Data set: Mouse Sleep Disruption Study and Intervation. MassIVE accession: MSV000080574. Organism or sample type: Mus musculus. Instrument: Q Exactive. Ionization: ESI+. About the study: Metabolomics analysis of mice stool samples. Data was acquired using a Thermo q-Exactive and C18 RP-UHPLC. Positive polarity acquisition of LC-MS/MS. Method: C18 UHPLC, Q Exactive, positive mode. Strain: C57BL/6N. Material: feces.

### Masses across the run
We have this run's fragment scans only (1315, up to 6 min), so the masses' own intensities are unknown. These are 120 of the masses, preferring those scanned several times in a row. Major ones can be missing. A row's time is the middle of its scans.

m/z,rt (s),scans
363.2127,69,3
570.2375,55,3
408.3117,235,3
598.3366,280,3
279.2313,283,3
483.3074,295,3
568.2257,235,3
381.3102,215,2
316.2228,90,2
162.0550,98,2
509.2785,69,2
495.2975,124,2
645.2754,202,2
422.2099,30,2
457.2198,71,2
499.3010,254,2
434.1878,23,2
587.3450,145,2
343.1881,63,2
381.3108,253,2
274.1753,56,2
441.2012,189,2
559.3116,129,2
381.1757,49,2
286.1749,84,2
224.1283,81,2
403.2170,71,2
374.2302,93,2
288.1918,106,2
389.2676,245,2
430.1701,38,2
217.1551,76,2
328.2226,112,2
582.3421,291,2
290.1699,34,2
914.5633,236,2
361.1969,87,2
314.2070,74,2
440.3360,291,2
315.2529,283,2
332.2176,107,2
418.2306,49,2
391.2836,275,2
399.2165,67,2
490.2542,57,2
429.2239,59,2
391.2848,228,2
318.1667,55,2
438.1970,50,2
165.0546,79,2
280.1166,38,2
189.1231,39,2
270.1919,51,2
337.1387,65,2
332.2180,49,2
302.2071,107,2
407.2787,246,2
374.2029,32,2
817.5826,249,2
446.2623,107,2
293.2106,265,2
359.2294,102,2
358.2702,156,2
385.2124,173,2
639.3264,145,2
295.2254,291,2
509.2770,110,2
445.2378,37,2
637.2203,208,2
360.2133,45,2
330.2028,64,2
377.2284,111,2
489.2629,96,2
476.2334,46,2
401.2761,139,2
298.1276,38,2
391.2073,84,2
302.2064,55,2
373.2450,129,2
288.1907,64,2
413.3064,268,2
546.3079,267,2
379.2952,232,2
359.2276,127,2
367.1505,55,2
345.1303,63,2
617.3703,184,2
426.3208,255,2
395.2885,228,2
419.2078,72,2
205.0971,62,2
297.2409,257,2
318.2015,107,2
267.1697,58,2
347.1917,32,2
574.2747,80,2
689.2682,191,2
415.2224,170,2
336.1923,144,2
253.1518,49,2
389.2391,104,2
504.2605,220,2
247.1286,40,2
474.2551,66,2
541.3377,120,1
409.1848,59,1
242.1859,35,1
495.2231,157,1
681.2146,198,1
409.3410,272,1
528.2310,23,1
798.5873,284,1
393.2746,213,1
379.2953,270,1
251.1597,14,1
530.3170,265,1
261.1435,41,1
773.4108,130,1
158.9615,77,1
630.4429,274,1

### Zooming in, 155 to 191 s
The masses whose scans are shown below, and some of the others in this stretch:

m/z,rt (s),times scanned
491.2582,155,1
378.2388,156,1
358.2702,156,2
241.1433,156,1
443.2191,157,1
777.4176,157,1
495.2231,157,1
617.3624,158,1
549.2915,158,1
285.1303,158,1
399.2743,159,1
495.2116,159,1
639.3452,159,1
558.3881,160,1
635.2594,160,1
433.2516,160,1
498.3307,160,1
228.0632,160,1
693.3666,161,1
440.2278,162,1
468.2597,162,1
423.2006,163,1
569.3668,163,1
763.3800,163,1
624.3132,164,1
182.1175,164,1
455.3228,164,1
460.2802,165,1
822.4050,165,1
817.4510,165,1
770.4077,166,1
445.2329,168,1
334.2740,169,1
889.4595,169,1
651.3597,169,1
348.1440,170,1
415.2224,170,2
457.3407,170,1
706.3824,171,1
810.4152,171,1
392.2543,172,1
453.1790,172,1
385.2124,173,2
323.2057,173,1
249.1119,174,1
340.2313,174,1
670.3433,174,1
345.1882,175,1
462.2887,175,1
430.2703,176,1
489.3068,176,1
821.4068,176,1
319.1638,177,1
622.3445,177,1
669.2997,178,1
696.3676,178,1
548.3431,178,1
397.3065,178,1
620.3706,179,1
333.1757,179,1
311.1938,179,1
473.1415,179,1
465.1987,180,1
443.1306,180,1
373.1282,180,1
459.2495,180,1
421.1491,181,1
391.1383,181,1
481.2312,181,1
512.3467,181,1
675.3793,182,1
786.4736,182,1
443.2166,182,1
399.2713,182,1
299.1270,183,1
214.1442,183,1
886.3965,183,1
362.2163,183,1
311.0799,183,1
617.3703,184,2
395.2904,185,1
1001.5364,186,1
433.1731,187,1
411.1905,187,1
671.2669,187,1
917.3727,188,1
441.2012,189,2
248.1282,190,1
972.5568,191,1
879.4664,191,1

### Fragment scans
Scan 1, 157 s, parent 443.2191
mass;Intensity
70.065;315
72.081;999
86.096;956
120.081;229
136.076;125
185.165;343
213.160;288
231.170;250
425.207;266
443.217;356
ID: Best ion formula, uncertain: C24H31N2O6+. Estimated probability 0.66.

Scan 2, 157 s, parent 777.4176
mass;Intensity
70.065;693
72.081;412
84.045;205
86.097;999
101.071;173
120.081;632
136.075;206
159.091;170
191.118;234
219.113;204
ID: Best ion formula, uncertain: C36H57N8O11+. This scan alone may not settle the call. Estimated probability 0.70.

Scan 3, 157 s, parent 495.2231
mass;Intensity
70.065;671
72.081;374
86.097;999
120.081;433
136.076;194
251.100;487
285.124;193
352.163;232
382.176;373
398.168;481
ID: Fragment formulas: 398.168 C19H25N3NaO5+, 382.176 C21H24N3O4+, 352.163 C18H23N3NaO3+, 86.097 C5H12N+, 72.081 C4H10N+, 70.065 C4H8N+. Ion C24H32N4NaO6+, likely [M+Na]+ of C24H32N4O6; structure open. Estimated probability 0.77.
Structure candidates for C24H32N4O6 [M+Na]+, most likely first: CC(=O)NC(C)C(=O)N1CCCC1C(=O)NC(Cc1ccccc1)C(=O)N1CCCC1C(=O)O (in silico) 12%; none of these 88%

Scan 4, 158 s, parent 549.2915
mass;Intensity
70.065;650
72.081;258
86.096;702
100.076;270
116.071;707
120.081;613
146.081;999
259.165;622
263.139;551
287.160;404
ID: Assigned product ions: 263.139 C14H19N2O3+, 259.165 C12H23N2O4+, 146.081 C6H12NO3+, 116.071 C5H10NO2+, 86.096 C5H12N+, 70.065 C4H8N+. Ion C27H41N4O8+, likely [M+H]+ of C27H40N4O8; structure open. Estimated probability 0.71.

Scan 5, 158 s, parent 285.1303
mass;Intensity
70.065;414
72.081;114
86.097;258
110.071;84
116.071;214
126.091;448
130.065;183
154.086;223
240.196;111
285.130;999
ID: Low-mass fragments fit 130.065 C9H8N+, 116.071 C5H10NO2+, 86.097 C5H12N+, 72.081 C4H10N+, 70.065 C4H8N+. Commonly read as 130.065 (indole methylene), 86.097 (leucine or isoleucine immonium), 70.065 (proline immonium), though other structures fit. Tentative formulas, best first: C10H17N6O4+, score 0.17. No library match.

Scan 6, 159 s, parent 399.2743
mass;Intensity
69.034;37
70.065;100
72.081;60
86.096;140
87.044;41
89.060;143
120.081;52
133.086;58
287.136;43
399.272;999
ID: Low-mass fragments fit 89.060 C4H9O2+, 87.044 C4H7O2+, 86.096 C5H12N+, 72.081 C4H10N+, 70.065 C4H8N+. Commonly read as 89.060 (polyethylene glycol unit), 86.096 (leucine or isoleucine immonium), 70.065 (proline immonium), though other structures fit. Formula: undetermined. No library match.

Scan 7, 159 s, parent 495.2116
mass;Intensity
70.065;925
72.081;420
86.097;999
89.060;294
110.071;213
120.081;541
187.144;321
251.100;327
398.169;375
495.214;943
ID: Low-mass fragments fit 89.060 C4H9O2+, 86.097 C5H12N+, 72.081 C4H10N+, 70.065 C4H8N+. Commonly read as 89.060 (polyethylene glycol unit), 86.097 (leucine or isoleucine immonium), 70.065 (proline immonium), though other structures fit. Formula: undetermined. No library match.

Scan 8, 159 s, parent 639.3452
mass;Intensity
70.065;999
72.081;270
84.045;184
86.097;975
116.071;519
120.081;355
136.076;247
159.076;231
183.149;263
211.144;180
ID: Ion C31H48N6NaO7+, likely [M+Na]+ of C31H48N6O7; structure open. Estimated probability 0.81. Likely class: Polypeptides. Another ion of the same compound would help confirm this.

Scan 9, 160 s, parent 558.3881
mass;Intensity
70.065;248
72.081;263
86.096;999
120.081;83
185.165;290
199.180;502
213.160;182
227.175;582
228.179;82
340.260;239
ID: Fragment formulas: 227.175 C12H23N2O2+, 199.180 C11H23N2O+, 185.165 C10H21N2O+, 86.096 C5H12N+, 72.081 C4H10N+, 70.065 C4H8N+. Tentatively CCC(C)C(NC(=O)C(N)CC(C)C)C(=O)NC(CO)C(=O)NC(CC(C)C)C(=O)NC(CC(C)C)C(=O)O or a related isomer (C27H51N5O7, [M+H]+). Estimated probability 0.51.

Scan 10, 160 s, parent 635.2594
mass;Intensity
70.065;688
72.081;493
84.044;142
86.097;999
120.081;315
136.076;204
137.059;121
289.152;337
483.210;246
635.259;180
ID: Low-mass fragments fit 86.097 C5H12N+, 84.044 C4H6NO+, 72.081 C4H10N+, 70.065 C4H8N+. Commonly read as 86.097 (leucine or isoleucine immonium), 70.065 (proline immonium), though other structures fit. Formula: undetermined. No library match.

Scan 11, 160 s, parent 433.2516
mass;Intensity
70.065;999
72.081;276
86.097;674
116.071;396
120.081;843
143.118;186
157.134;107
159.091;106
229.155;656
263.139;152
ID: Low-mass fragments fit 157.134 C8H17N2O+, 116.071 C5H10NO2+, 86.097 C5H12N+, 72.081 C4H10N+, 70.065 C4H8N+. Commonly read as 86.097 (leucine or isoleucine immonium), 70.065 (proline immonium), though other structures fit. Tentative formulas, best first: C24H37N2O3S+, score 0.40. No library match.

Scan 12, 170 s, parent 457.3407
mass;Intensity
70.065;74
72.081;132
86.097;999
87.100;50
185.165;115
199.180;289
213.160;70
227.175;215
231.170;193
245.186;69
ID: Fragment formulas: 199.180 C11H23N2O+, 86.097 C5H12N+. Composition C23H45N4O5+; not identified further. Estimated probability 0.99.

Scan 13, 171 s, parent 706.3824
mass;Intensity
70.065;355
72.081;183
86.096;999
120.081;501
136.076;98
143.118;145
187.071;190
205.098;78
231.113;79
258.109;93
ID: Low-mass fragments fit 143.118 C7H15N2O+, 136.076 C8H10NO+, 86.096 C5H12N+, 72.081 C4H10N+, 70.065 C4H8N+. Commonly read as 86.096 (leucine or isoleucine immonium), 70.065 (proline immonium), though other structures fit. Formula: undetermined. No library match.

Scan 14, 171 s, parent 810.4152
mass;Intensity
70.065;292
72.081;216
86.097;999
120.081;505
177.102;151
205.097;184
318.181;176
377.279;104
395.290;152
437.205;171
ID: Low-mass fragments fit 86.097 C5H12N+, 72.081 C4H10N+, 70.065 C4H8N+. Commonly read as 86.097 (leucine or isoleucine immonium), 70.065 (proline immonium), though other structures fit. Formula: undetermined. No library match.

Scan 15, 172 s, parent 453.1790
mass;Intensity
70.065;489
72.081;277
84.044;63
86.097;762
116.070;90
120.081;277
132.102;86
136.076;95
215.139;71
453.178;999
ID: Low-mass fragments fit 116.070 C5H10NO2+, 86.097 C5H12N+, 84.044 C4H6NO+, 72.081 C4H10N+, 70.065 C4H8N+. Commonly read as 70.065 (proline immonium), though other structures fit. Tentative formulas, best first: C23H25N4O6+, score 0.10. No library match.

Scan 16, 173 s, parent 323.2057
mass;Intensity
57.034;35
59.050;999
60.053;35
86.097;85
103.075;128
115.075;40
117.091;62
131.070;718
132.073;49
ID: Fragment formulas: 131.070 C6H11O3+, 117.091 C6H13O2+, 59.050 C3H7O+. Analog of PPG (5) (CC(O)COC(C)COC(C)COC(C)COC(C)CO); mass difference +13.9793, +O -H2. So [M+H]+ of C15H30O7. Most simply CH2 oxidized to a carbonyl, position undetermined. The formula is firmer than the structure.

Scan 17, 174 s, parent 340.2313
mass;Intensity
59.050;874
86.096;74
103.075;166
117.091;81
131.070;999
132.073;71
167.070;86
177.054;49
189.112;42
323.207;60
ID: Comes out with scan 16, and the two masses fit one molecule, C15H30O7, as [M+H]+ there and [M+NH4]+ here. The ion is then C15H34NO7+.
Structure candidates for C15H30O7 [M+NH4]+, most likely first: CC(O)COC(C)COC(C)COC(C)COC(C)C(=O)O (in silico) 17%; none of these 83%

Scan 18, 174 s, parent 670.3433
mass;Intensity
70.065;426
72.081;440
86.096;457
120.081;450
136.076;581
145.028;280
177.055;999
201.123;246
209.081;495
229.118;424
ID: Peaks explained: 209.081 C11H13O4+, 177.055 C10H9O3+, 136.076 C8H10NO+, 86.096 C5H12N+. Best ion formula, uncertain: C34H48N5O9+. Estimated probability 0.72.
Structure candidates for C34H47N5O9 [M+H]+, most likely first: Cc1c(NC(=O)C(O)C(Cc2ccccc2)NC(=O)C(CC(C)C)NC(=O)C(NC(=O)C(N)CCC(=O)O)C(C)C)cccc1C(=O)O 8%; CC(C)CC(NC(=O)C(Cc1ccccc1)NC(=O)C(Cc1ccc(O)cc1)NC(=O)C(CCC(=O)O)NC(=O)C(N)C(C)C)C(=O)O (in silico) 6%; CC(C)CC(NC(=O)C(N)CCC(=O)O)C(=O)NC(Cc1ccccc1)C(=O)NC(Cc1ccc(O)cc1)C(=O)NC(C(=O)O)C(C)C 4%; none of these 82%

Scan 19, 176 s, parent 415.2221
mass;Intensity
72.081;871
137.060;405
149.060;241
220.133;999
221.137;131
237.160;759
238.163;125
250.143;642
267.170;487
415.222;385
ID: Fragments: 220.133 C13H18NO2+, 72.081 C4H10N+. Ion C23H31N2O5+, likely [M+H]+ of C23H30N2O5; structure open. Estimated probability 1.00.
Structure candidates for C23H30N2O5 [M+H]+, most likely first: COc1cc(CCC(=O)NCCCCNC(=O)CCc2ccc(O)cc2)ccc1O (in silico) 21%; none of these 79%

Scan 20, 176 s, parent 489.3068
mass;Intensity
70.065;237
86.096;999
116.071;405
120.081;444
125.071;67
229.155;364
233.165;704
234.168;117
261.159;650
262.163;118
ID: Fragment formulas: 261.159 C15H21N2O2+, 233.165 C14H21N2O+, 86.096 C5H12N+. Ion C26H41N4O5+, likely [M+H]+ of C26H40N4O5; structure open. Estimated probability 0.98.
Structure candidates for C26H40N4O5 [M+H]+, most likely first: CCC(C)C(N)C(=O)NC(Cc1ccccc1)C(=O)NC(C(=O)N1CCCC1C(=O)O)C(C)CC (in silico) 9%; CCC(C)C(N)C(=O)NC(Cc1ccccc1)C(=O)NC(CC(C)C)C(=O)N1CCCC1C(=O)O (in silico) 3%; CCC(C)C(NC(=O)C(Cc1ccccc1)NC(=O)C(N)CC(C)C)C(=O)N1CCCC1C(=O)O (in silico) 3%; none of these 85%

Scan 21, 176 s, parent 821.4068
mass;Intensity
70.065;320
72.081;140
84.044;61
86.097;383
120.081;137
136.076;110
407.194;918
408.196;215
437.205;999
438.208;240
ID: Low-mass fragments fit 86.097 C5H12N+, 84.044 C4H6NO+, 72.081 C4H10N+, 70.065 C4H8N+. Commonly read as 86.097 (leucine or isoleucine immonium), 70.065 (proline immonium), though other structures fit. Formula: undetermined. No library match.

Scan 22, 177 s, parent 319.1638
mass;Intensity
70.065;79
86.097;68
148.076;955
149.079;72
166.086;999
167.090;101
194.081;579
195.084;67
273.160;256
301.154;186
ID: Assigned ions: 301.154 C17H21N2O3+, 273.160 C16H21N2O2+, 194.081 C10H12NO3+, 166.086 C9H12NO2+, 148.076 C9H10NO+, 70.065 C4H8N+. Ion C17H23N2O4+, likely [M+H]+ of C17H22N2O4; structure open. Estimated probability 0.96.

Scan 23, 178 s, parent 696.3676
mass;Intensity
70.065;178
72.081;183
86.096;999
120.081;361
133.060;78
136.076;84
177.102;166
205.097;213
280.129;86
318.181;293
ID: Low-mass fragments fit 86.096 C5H12N+, 72.081 C4H10N+, 70.065 C4H8N+. Commonly read as 86.096 (leucine or isoleucine immonium), 70.065 (proline immonium), though other structures fit. Formula: undetermined. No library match.

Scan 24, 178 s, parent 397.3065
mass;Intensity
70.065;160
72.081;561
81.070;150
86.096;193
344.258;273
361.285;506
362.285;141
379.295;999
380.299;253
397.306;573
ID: Fragments: 379.295 C22H39N2O3+, 361.285 C22H37N2O2+, 344.258 C22H34NO2+, 72.081 C4H10N+. Ion C22H41N2O4+, likely [M+H]+ of C22H40N2O4; structure open. Estimated probability 0.97.

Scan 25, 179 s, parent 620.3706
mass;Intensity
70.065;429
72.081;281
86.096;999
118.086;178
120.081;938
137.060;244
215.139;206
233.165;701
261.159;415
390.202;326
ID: Low-mass fragments fit 118.086 C5H12NO2+, 86.096 C5H12N+, 72.081 C4H10N+, 70.065 C4H8N+. Commonly read as 86.096 (leucine or isoleucine immonium), 70.065 (proline immonium), though other structures fit. Formula: undetermined. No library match.

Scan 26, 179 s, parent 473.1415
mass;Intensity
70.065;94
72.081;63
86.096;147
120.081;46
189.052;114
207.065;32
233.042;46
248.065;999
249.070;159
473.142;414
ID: Low-mass fragments fit 86.096 C5H12N+, 72.081 C4H10N+, 70.065 C4H8N+. Formula: undetermined. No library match.

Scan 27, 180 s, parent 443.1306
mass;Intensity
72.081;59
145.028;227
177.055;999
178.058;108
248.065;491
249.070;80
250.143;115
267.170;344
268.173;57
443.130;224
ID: Peaks explained: 177.055 C10H9O3+, 145.028 C9H5O2+. Ion C21H24NaO9+, likely [M+Na]+ of C21H24O9; structure open. Estimated probability 0.98. Likely class: Cinnamic acids and derivatives.

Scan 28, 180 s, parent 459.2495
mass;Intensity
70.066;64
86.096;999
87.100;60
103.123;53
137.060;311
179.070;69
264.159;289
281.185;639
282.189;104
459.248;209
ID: Assigned ions: 281.185 C15H25N2O3+, 264.159 C15H22NO3+, 179.070 C10H11O3+, 137.060 C8H9O2+, 86.096 C5H12N+, 70.066 C4H8N+. Ion C25H35N2O6+, likely [M+H]+ of C25H34N2O6; structure open. Estimated probability 0.99. Likely class: Phenols.
Structure candidates for C25H34N2O6 [M+H]+, most likely first: COc1cc(CCC(=O)NCCCCCNC(=O)CCc2ccc(O)c(OC)c2)ccc1O (in silico) 16%; COc1ccc(CCC(=O)NCCCCCNC(=O)CCc2ccc(OC)c(O)c2)cc1O (in silico) 4%; none of these 80%

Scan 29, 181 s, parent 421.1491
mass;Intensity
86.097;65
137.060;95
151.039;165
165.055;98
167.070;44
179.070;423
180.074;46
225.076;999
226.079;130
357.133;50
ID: Comes out with scan 27, and together they fit one molecule, C21H24O9, as [M+Na]+ there and [M+H]+ here. The ion is then C21H25O9+.

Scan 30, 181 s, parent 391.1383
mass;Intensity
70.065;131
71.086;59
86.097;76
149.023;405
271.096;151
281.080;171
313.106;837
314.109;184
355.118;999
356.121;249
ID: Losses from the precursor: 2 H2O to 355.118. Low-mass fragments fit 86.097 C5H12N+, 71.086 C5H11+, 70.065 C4H8N+. Formula: undetermined. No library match.

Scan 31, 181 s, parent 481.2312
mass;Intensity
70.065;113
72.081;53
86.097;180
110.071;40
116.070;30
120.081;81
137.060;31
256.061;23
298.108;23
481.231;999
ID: Appears at about the same time as scan 28, and together they fit one molecule, C25H34N2O6, as [M+H]+ there and [M+Na]+ here. So this ion is probably C25H34N2NaO6+.

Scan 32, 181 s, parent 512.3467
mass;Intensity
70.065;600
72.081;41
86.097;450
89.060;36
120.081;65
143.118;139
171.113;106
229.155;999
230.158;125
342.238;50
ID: Assigned ions: 342.238 C17H32N3O4+, 229.155 C11H21N2O3+, 171.113 C8H15N2O2+, 143.118 C7H15N2O+, 86.097 C5H12N+, 70.065 C4H8N+. Ion C25H46N5O6+, likely [M+H]+ of C25H45N5O6; structure open. Estimated probability 0.98.

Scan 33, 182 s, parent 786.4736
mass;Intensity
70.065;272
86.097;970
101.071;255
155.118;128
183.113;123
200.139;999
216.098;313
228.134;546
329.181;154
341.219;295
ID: Peaks explained: 228.134 C10H18N3O3+, 200.139 C9H18N3O2+, 86.097 C5H12N+. Composition C35H64N9O11+; not identified further. Estimated probability 0.92.

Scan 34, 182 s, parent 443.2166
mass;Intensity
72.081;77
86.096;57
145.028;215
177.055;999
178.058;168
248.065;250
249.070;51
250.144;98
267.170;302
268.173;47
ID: Fragments: 267.170 C14H23N2O3+, 177.055 C10H9O3+, 145.028 C9H5O2+. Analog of Diferuloyl putrescine (COc1cc(C=CC(=O)NCCCCNC(=O)C=Cc2ccc(O)c(OC)c2)ccc1O); mass difference +2.0157, +H2. That gives C24H30N2O6 ([M+H]+). The formula is firmer than the structure.

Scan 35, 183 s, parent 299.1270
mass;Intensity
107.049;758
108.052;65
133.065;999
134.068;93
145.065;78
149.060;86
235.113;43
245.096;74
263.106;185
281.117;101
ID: Assigned ions: 281.117 C18H17O3+, 263.106 C18H15O2+, 149.060 C9H9O2+, 145.065 C10H9O+, 133.065 C9H9O+, 107.049 C7H7O+. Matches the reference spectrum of Enterolactone. Formula C18H18O4, ion [M+H]+, structure O=C1OCC(Cc2cccc(O)c2)C1Cc1cccc(O)c1.

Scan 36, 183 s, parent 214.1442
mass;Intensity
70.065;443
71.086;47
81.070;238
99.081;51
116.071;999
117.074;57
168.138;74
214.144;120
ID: Assigned product ions: 116.071 C5H10NO2+, 81.070 C6H9+, 70.065 C4H8N+. Ion C11H20NO3+, likely [M+H]+ of C11H19NO3; structure open. Estimated probability 0.98. Likely class: Carboxylic acids and derivatives.
Structure candidates for C11H19NO3 [M+H]+, most likely first: 1-(4-methylpentanoyl)pyrrolidine-2-carboxylic acid, CC(C)CCC(=O)N1CCCC1C(=O)O (in silico) 11%; 1-hexanoylpyrrolidine-2-carboxylic acid, CCCCCC(=O)N1CCCC1C(=O)O 8%; none of these 81%

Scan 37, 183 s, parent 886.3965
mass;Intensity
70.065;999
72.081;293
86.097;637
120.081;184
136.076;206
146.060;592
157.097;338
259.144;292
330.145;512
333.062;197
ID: Low-mass fragments fit 136.076 C8H10NO+, 86.097 C5H12N+, 72.081 C4H10N+, 70.065 C4H8N+. Commonly read as 136.076 (tyrosine immonium), 86.097 (leucine or isoleucine immonium), 70.065 (proline immonium), though other structures fit. Formula: undetermined. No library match.

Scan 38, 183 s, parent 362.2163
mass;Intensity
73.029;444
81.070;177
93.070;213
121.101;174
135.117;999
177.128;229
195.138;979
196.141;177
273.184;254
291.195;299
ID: Fragment formulas: 195.138 C12H19O2+, 135.117 C10H15+. Ion C17H32NO7+, likely [M+NH4]+ of C17H28O7; structure open. Estimated probability 0.94.
Structure candidates for C17H28O7 [M+NH4]+, most likely first: CCC=CCC1C(CC(=O)O)CCC1OC1OCC(O)C(O)C1O (in silico) 12%; none of these 88%

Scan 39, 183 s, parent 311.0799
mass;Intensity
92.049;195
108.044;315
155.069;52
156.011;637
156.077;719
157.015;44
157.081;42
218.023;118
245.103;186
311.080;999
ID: Peaks explained: 245.103 C12H13N4O2+, 218.023 C6H8N3O4S+, 156.077 C6H10N3O2+, 156.011 C6H6NO2S+, 108.044 C6H6NO+, 92.049 C6H6N+. Putatively Sulfadimethoxine (C12H14N4O4S, [M+H]+): COc1cc(NS(=O)(=O)c2ccc(N)cc2)nc(OC)n1 The spectrum does not separate it from Sulfadoxine (COc1ncnc(NS(=O)(=O)c2ccc(N)cc2)c1OC).

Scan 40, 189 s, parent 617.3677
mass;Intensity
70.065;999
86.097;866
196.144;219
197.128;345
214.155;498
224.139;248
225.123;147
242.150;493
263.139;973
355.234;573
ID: Fragments: 355.234 C17H31N4O4+, 263.139 C14H19N2O3+, 86.097 C5H12N+, 70.065 C4H8N+. Ion C31H49N6O7+, likely [M+H]+ of C31H48N6O7; structure open. Estimated probability 0.93. Likely class: Polypeptides.

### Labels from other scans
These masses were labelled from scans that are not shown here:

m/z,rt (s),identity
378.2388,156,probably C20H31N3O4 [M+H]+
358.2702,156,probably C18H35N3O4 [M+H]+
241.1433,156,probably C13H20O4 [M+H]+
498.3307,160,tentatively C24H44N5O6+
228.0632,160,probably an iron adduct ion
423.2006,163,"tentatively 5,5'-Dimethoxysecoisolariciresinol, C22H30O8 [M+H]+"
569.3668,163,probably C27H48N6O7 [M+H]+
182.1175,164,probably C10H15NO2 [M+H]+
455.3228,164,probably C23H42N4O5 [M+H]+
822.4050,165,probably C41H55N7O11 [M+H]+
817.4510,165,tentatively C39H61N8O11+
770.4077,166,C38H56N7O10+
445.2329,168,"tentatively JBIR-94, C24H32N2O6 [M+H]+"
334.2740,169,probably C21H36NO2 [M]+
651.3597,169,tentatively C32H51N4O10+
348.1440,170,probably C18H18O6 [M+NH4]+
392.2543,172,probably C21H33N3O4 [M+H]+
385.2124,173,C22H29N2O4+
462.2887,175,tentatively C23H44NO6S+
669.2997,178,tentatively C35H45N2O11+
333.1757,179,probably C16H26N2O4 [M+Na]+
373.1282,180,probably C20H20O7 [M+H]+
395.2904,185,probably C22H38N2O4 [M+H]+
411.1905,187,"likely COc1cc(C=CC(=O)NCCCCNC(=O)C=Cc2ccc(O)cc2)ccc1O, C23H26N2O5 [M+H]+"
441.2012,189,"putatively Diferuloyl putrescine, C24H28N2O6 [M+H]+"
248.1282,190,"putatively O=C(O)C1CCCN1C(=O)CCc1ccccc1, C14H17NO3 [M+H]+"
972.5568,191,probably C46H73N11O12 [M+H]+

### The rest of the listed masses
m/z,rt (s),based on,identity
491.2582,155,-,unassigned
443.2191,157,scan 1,tentatively C24H31N2O6+
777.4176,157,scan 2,tentatively C36H57N8O11+
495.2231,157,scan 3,probably C24H32N4O6 [M+Na]+
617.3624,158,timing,probably [M+H]+ of the molecule that gives 639.3452 (C31H48N6O7)
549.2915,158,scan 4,probably C27H40N4O8 [M+H]+
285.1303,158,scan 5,unassigned
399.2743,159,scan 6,unassigned
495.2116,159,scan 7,unassigned
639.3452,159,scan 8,probably C31H48N6O7 [M+Na]+
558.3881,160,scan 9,"tentatively CCC(C)C(NC(=O)C(N)CC(C)C)C(=O)NC(CO)C(=O)NC(CC(C)C)C(=O)NC(CC(C)C)C(=O)O or an isomer, C27H51N5O7 [M+H]+"
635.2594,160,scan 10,unassigned
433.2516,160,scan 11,unassigned
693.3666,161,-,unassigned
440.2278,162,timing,"probably [M+NH4]+ of the molecule that gives 423.2006 (tentatively 5,5'-Dimethoxysecoisolariciresinol)"
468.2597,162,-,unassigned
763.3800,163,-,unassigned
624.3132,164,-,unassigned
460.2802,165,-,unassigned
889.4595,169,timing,probably [2M+H]+ of the molecule that gives 445.2329 (tentatively JBIR-94)
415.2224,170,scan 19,probably C23H30N2O5 [M+H]+
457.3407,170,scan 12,C23H45N4O5+
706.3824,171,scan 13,unassigned
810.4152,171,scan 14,unassigned
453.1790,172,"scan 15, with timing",probably [M+K]+ of the molecule that gives 415.2224 (C23H30N2O5)
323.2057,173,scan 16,probably C15H30O7 [M+H]+
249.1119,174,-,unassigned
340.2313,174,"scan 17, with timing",probably [M+NH4]+ of the molecule that gives 323.2057 (C15H30O7)
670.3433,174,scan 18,tentatively C34H48N5O9+
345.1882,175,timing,probably [M+Na]+ of the molecule that gives 323.2057 (C15H30O7)
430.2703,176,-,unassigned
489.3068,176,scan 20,probably C26H40N4O5 [M+H]+
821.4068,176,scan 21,unassigned
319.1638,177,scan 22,probably C17H22N2O4 [M+H]+
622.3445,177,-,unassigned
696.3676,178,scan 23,unassigned
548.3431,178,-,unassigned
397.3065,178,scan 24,probably C22H40N2O4 [M+H]+
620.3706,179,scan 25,unassigned
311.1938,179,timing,probably [M+H]+ of the molecule that gives 333.1757 (C16H26N2O4)
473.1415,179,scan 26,unassigned
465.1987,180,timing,probably [M+Na]+ of the molecule that gives 443.2166 (C24H30N2O6)
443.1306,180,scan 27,probably C21H24O9 [M+Na]+
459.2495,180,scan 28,probably C25H34N2O6 [M+H]+
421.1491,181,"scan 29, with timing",probably [M+H]+ of the molecule that gives 443.1306 (C21H24O9)
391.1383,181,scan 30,unassigned
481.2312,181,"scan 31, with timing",probably [M+Na]+ of the molecule that gives 459.2495 (C25H34N2O6)
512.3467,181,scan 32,probably C25H45N5O6 [M+H]+
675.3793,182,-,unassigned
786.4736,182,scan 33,C35H64N9O11+
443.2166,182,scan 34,probably C24H30N2O6 [M+H]+
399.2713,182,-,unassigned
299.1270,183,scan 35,"putatively Enterolactone, C18H18O4 [M+H]+"
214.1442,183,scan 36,probably C11H19NO3 [M+H]+
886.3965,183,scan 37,unassigned
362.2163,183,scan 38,probably C17H28O7 [M+NH4]+
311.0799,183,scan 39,"putatively Sulfadimethoxine or an isomer, C12H14N4O4S [M+H]+, often an added standard"
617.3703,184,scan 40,probably C31H48N6O7 [M+H]+
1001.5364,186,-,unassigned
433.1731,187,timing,probably [M+Na]+ of the molecule that gives 411.1905 (C23H26N2O5)
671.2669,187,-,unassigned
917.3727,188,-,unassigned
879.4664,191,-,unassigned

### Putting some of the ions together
- At 159 s, 2 masses probably come from one molecule, C31H48N6O7: 639.3452 [M+Na]+ and 617.3624 [M+H]+.
- At 163 s, 2 masses probably come from one molecule, tentatively 5,5'-Dimethoxysecoisolariciresinol (C22H30O8): 423.2006 [M+H]+ and 440.2278 [M+NH4]+.
- At 168 s, 2 masses probably come from one molecule, tentatively JBIR-94 (C24H32N2O6): 445.2329 [M+H]+ and 889.4595 [2M+H]+.
- At 170 s, 2 masses probably come from one molecule, C23H30N2O5: 415.2224 [M+H]+ and 453.1790 [M+K]+.
- At 173 s, 3 masses probably come from one molecule, C15H30O7: 323.2057 [M+H]+, 345.1882 [M+Na]+ and 340.2313 [M+NH4]+.
- At 179 s, 2 masses probably come from one molecule, C16H26N2O4: 333.1757 [M+Na]+ and 311.1938 [M+H]+.
- At 180 s, 2 masses probably come from one molecule, C21H24O9: 443.1306 [M+Na]+ and 421.1491 [M+H]+.
- At 180 s, 2 masses probably come from one molecule, C25H34N2O6: 459.2495 [M+H]+ and 481.2312 [M+Na]+.
- At 182 s, 2 masses probably come from one molecule, C24H30N2O6: 443.2166 [M+H]+ and 465.1987 [M+Na]+.
- At 187 s, 2 masses probably come from one molecule, likely COc1cc(C=CC(=O)NCCCCNC(=O)C=Cc2ccc(O)cc2)ccc1O (C23H26N2O5): 411.1905 [M+H]+ and 433.1731 [M+Na]+.